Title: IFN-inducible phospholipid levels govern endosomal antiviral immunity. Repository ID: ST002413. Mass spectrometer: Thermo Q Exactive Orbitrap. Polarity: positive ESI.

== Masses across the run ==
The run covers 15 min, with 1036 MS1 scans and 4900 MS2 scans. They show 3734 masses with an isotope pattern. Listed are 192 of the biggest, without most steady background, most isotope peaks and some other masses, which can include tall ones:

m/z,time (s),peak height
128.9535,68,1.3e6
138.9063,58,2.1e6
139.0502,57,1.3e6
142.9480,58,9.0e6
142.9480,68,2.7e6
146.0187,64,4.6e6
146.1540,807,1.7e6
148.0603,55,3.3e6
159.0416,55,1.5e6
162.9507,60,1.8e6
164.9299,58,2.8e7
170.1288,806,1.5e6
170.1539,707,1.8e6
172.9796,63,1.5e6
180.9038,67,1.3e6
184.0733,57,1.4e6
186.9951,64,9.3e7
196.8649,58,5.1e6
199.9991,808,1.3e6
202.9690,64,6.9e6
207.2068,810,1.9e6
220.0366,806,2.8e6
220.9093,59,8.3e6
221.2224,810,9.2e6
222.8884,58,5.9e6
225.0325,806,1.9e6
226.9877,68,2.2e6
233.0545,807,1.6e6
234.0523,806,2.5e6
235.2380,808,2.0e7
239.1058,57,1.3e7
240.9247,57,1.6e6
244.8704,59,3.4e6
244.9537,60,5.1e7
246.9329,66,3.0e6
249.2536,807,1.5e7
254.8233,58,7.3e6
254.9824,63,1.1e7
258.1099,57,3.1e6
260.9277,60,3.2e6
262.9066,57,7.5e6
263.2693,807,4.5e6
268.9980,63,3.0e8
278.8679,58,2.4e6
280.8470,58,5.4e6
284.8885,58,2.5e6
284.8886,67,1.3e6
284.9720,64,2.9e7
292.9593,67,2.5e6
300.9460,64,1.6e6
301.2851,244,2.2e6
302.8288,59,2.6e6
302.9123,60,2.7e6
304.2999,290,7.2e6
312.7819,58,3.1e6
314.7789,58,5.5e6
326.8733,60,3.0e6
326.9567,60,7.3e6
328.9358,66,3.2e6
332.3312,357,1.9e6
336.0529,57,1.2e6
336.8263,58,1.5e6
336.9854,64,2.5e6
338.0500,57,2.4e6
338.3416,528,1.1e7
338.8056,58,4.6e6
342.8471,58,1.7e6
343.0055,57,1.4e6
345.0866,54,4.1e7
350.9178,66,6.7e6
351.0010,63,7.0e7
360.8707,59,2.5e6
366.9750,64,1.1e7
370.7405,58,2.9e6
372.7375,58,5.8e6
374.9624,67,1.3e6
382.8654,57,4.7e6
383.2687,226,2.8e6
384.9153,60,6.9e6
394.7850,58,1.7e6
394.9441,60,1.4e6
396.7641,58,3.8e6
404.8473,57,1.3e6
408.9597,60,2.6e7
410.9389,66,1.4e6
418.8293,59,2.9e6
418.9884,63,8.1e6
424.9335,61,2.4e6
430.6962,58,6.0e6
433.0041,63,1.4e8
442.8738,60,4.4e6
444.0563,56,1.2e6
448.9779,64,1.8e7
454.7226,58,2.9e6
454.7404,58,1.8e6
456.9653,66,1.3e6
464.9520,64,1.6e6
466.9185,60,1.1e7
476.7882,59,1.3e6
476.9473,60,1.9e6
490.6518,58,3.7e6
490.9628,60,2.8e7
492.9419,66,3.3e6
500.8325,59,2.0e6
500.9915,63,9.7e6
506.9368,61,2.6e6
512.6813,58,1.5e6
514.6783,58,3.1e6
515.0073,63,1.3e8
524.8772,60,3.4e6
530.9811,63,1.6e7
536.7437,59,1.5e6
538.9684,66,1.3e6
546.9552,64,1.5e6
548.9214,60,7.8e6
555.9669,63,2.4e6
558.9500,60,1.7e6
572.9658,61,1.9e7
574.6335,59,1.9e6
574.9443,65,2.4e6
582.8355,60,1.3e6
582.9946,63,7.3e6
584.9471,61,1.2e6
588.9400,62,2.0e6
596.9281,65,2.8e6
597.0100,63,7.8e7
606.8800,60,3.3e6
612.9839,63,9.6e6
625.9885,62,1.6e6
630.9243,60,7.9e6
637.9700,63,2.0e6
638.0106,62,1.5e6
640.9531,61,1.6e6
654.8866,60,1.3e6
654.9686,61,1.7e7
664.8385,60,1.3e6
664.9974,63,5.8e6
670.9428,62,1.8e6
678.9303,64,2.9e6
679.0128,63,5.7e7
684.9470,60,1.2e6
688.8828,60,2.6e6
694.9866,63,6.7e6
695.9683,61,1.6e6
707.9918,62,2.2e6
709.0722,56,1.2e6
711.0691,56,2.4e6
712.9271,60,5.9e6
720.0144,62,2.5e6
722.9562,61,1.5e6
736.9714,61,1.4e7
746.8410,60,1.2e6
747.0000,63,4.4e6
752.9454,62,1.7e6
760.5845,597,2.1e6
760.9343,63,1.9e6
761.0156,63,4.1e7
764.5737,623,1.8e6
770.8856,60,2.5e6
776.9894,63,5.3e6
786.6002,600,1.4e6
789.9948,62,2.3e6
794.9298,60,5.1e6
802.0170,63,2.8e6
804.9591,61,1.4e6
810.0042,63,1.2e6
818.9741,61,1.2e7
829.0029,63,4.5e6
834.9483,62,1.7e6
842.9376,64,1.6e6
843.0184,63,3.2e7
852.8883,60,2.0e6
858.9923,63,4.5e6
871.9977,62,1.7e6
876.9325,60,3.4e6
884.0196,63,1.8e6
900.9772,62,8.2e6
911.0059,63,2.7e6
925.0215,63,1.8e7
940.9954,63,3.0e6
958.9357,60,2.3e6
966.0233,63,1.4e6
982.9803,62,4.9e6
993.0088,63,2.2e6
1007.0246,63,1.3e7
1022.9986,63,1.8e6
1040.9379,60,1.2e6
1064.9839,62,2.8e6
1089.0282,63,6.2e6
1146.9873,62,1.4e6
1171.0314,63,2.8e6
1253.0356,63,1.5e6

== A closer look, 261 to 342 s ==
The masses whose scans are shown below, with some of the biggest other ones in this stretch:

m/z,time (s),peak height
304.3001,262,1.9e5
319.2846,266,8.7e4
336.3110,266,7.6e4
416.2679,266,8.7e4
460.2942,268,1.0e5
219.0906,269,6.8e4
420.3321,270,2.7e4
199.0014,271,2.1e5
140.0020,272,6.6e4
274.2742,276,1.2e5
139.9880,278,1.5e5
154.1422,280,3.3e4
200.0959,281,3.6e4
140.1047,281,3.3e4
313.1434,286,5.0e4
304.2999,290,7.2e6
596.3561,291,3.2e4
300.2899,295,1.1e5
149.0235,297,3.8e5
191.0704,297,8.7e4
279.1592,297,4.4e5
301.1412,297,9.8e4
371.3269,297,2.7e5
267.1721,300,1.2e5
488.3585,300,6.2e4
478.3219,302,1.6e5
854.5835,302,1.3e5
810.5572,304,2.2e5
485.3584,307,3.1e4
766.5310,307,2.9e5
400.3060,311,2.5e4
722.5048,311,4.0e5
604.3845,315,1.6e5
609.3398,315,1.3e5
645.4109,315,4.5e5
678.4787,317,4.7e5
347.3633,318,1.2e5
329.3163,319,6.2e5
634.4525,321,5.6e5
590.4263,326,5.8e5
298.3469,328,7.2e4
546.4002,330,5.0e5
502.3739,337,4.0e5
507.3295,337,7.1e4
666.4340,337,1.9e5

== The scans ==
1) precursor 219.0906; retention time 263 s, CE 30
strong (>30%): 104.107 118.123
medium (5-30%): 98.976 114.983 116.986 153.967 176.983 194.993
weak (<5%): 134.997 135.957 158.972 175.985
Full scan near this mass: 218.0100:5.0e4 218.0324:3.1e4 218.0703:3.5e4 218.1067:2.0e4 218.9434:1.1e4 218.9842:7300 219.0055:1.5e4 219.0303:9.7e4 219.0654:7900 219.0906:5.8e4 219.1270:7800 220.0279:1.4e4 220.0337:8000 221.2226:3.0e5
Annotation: Fragments with one fitting formula: 118.123 C6H16NO+, 104.107 C5H14NO+. The spectrum may be mixed.

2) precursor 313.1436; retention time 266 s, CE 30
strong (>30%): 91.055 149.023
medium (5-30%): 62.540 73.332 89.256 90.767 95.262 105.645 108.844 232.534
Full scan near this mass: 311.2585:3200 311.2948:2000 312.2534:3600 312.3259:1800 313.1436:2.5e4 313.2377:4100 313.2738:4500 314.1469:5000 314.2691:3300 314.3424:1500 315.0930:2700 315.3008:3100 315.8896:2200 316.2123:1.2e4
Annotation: Likely Benzyl butyl phthalate, CCCCOC(=O)c1ccccc1C(=O)OCc1ccccc1 or a close isomer (C19H20O4, [M+H]+). Much of the strong signal is not assigned to this ion.

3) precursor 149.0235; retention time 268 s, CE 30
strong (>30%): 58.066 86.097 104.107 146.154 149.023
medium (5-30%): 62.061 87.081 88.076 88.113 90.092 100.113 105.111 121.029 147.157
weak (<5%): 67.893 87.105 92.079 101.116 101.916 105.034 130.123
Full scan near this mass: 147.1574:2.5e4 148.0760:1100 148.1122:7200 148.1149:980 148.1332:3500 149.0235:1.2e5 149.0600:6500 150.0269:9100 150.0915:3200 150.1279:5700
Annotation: Fragments with one fitting formula: 121.029 C7H5O2+.

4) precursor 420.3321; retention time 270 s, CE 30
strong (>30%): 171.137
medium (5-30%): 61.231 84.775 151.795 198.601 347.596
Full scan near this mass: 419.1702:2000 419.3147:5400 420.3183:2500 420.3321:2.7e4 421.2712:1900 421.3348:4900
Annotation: Composition C22H46NO6+; not identified further. A better scan would help confirm this. Much of the strong signal is not assigned to this ion.

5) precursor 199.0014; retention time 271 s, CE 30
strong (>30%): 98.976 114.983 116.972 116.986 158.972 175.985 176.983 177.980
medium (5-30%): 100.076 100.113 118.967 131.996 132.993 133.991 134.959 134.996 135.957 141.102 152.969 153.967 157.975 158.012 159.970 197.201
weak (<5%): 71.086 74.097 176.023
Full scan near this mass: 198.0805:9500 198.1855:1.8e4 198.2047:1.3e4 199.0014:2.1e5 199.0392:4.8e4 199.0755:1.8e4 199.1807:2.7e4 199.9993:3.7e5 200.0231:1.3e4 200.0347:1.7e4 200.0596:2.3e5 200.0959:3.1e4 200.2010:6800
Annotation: Reads as inorganic or metal-containing ion. Confidence 0.80.

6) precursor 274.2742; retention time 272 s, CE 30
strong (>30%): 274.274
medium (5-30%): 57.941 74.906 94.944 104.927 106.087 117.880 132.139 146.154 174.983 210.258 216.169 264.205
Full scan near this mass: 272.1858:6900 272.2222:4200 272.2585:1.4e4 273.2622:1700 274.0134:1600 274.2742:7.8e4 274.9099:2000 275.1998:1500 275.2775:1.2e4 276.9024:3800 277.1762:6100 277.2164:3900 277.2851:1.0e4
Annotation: Composition C16H36NO2+; not identified further.

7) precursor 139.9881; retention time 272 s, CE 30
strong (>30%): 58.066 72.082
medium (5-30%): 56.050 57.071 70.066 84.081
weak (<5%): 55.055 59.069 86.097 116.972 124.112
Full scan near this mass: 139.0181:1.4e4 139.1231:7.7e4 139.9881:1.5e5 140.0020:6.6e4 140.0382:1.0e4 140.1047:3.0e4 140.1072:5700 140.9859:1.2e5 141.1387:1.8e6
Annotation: Unknown.

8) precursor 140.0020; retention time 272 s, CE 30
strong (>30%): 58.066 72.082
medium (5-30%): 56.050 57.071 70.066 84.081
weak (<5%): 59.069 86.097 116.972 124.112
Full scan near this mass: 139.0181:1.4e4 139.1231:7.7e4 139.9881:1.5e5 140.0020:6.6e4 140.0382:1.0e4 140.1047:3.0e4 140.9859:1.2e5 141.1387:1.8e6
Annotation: Unknown. The spectrum may be mixed.

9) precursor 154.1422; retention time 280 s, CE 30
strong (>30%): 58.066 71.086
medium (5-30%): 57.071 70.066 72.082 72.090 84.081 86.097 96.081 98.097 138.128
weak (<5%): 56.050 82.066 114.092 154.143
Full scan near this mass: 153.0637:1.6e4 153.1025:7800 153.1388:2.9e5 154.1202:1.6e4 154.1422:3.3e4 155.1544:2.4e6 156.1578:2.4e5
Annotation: Composition C9H17N2+; not identified further. The selected precursor is its M+1 isotope peak. Confidence 0.97. The spectrum may be mixed.

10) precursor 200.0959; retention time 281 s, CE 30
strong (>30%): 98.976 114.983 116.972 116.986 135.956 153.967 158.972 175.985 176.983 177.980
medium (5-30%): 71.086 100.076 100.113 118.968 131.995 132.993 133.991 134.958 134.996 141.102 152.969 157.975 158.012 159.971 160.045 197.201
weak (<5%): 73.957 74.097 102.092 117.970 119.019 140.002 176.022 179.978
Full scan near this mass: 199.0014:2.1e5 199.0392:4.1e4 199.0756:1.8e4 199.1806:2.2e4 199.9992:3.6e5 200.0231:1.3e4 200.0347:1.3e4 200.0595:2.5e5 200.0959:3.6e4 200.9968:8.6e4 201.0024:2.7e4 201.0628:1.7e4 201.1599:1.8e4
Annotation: Unassigned. The spectrum may be mixed.

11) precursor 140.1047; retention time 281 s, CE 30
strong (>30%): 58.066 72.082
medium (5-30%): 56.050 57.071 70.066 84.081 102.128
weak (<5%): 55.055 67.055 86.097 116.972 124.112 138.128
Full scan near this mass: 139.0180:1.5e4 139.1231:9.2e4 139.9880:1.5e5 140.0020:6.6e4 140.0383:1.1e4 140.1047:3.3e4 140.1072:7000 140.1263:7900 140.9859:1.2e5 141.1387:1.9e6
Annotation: Best ion formula, uncertain: C6H15NNaO+. Confidence 0.79. The spectrum may be mixed.
Possible structures for C6H15NO [M+Na]+ (probability):
- 0.15 N,N-Diethylethanolamine, CCN(CC)CCO
- 0.85 none of these
Peaks:
- 56.050 C3H6N+
- 57.071 C4H9+
- 58.066 C3H8N+
- 70.066 C4H8N+
- 72.082 C4H10N+
- 84.081 C5H10N+

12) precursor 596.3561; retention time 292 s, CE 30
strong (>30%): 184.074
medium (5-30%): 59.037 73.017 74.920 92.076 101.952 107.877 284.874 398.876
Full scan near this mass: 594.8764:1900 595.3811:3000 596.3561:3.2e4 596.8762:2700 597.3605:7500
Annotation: A weak lead: PC 20:1;O2, C28H54NO10P, [M+H]+. Confidence 0.57.
Peaks:
- 184.074 C5H15NO4P+

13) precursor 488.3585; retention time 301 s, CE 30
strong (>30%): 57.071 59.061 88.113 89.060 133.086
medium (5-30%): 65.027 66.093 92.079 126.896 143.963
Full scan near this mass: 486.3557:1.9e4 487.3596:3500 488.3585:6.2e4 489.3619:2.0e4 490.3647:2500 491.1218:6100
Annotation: Best ion formula, uncertain: C26H50NO7+. The call may need more than this one scan. Confidence 0.71.
Peaks:
- 57.071 C4H9+

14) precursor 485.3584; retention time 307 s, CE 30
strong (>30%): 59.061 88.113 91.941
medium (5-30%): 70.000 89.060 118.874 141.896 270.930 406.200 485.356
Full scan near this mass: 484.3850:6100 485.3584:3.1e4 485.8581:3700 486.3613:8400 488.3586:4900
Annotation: Fragments with one fitting formula: 89.060 C4H9O2+, 88.113 C5H14N+.

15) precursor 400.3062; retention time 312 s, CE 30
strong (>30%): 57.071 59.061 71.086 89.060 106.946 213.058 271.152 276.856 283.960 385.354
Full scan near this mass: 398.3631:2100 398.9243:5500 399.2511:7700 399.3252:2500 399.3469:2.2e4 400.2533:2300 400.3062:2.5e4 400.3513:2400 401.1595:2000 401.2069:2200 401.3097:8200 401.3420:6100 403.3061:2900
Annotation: Best ion formula, uncertain: C22H42NO5+.

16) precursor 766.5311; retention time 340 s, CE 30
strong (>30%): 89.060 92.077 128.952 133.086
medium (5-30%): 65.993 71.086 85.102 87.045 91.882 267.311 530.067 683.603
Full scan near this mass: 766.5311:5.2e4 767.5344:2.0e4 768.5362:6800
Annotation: Best ion formula, uncertain: C39H76NO13+. Confidence 0.67.
Possible structures for C39H72O13 [M+NH4]+ (probability):
- 0.17 CCCCCCCCCc1ccc(OCCOCCOCCOCCOCCOCCOCCOCCOCCOCCOCCOCCO)cc1
- 0.83 none of these
Peaks:
- 71.086 C5H11+
- 85.102 C6H13+
- 87.045 C4H7O2+
- 89.060 C4H9O2+
- 133.086 C6H13O3+

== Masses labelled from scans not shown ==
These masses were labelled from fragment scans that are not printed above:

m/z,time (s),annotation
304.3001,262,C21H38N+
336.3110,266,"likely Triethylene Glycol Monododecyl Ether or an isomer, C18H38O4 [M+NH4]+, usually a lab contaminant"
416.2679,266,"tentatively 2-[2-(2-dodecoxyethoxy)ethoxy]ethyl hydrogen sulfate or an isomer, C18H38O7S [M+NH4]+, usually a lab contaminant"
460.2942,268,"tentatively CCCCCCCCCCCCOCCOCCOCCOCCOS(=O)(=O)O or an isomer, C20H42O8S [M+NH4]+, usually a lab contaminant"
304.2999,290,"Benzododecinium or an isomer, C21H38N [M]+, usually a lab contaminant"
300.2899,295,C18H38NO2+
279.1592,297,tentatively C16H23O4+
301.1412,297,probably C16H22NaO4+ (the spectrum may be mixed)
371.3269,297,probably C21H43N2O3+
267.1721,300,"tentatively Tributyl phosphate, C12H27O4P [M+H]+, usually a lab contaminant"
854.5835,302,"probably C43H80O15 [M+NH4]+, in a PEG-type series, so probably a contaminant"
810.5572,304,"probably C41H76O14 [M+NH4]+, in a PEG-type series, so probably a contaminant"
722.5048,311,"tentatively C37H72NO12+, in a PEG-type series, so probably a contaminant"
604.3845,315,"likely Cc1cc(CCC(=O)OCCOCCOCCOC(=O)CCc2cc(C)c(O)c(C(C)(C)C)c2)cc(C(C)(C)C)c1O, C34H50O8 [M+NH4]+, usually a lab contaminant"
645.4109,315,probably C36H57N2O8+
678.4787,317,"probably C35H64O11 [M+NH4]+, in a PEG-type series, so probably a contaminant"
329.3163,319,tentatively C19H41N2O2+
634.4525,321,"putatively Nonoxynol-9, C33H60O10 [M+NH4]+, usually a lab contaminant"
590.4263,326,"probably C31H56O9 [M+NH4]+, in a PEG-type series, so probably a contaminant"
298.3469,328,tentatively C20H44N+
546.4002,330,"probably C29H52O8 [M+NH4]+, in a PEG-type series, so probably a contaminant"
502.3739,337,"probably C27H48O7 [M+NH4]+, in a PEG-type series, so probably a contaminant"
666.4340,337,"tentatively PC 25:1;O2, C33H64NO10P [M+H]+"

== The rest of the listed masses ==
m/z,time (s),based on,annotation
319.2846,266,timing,"probably [M+H]+ of the molecule that gives 336.3110 (likely Triethylene Glycol Monododecyl Ether or an isomer), usually a lab contaminant"
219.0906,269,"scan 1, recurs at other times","no label (perhaps background, or a peak's tail)"
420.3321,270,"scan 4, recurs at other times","probably C22H46NO6+ (the spectrum may be mixed) (perhaps background, or a peak's tail)"
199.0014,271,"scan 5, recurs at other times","probably an inorganic or metal-containing ion (perhaps background, or a peak's tail)"
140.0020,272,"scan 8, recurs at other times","no label (perhaps background, or a peak's tail)"
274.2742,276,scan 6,probably C16H36NO2+
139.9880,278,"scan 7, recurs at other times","no label (perhaps background, or a peak's tail)"
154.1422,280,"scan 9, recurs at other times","perhaps an isotope peak of C9H17N2+ (perhaps background, or a peak's tail)"
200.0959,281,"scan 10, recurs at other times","no label (perhaps background, or a peak's tail)"
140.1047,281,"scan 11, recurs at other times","tentatively C6H15NNaO+ (the spectrum may be mixed) (perhaps background, or a peak's tail)"
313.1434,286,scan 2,"likely Benzyl butyl phthalate or an isomer, C19H20O4 [M+H]+ (the spectrum may be mixed), usually a lab contaminant"
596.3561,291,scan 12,"tentatively PC 20:1;O2, C28H54NO10P [M+H]+"
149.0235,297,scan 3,no label
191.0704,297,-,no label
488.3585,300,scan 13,tentatively C26H50NO7+
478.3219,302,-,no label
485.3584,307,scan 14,no label
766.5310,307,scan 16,"tentatively C39H76NO13+, in a PEG-type series, so probably a contaminant"
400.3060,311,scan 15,tentatively C22H42NO5+
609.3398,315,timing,"probably [M+Na]+ of the molecule that gives 604.3845 (C34H50O8), usually a lab contaminant"
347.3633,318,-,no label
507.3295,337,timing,"probably [M+Na]+ of the molecule that gives 502.3739 (C27H48O7), in a PEG-type series, so probably a contaminant"

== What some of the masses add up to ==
- At 266 s, 2 masses probably come from one molecule, likely Triethylene Glycol Monododecyl Ether or an isomer (C18H38O4), usually a lab contaminant: 336.3110 [M+NH4]+ and 319.2846 [M+H]+.
- At 315 s, 2 masses probably come from one molecule, likely Cc1cc(CCC(=O)OCCOCCOCCOC(=O)CCc2cc(C)c(O)c(C(C)(C)C)c2)cc(C(C)(C)C)c1O (C34H50O8), usually a lab contaminant: 604.3845 [M+NH4]+ and 609.3398 [M+Na]+.
- At 337 s, 2 masses probably come from one molecule, C27H48O7, in a PEG-type series, so probably a contaminant: 502.3739 [M+NH4]+ and 507.3295 [M+Na]+.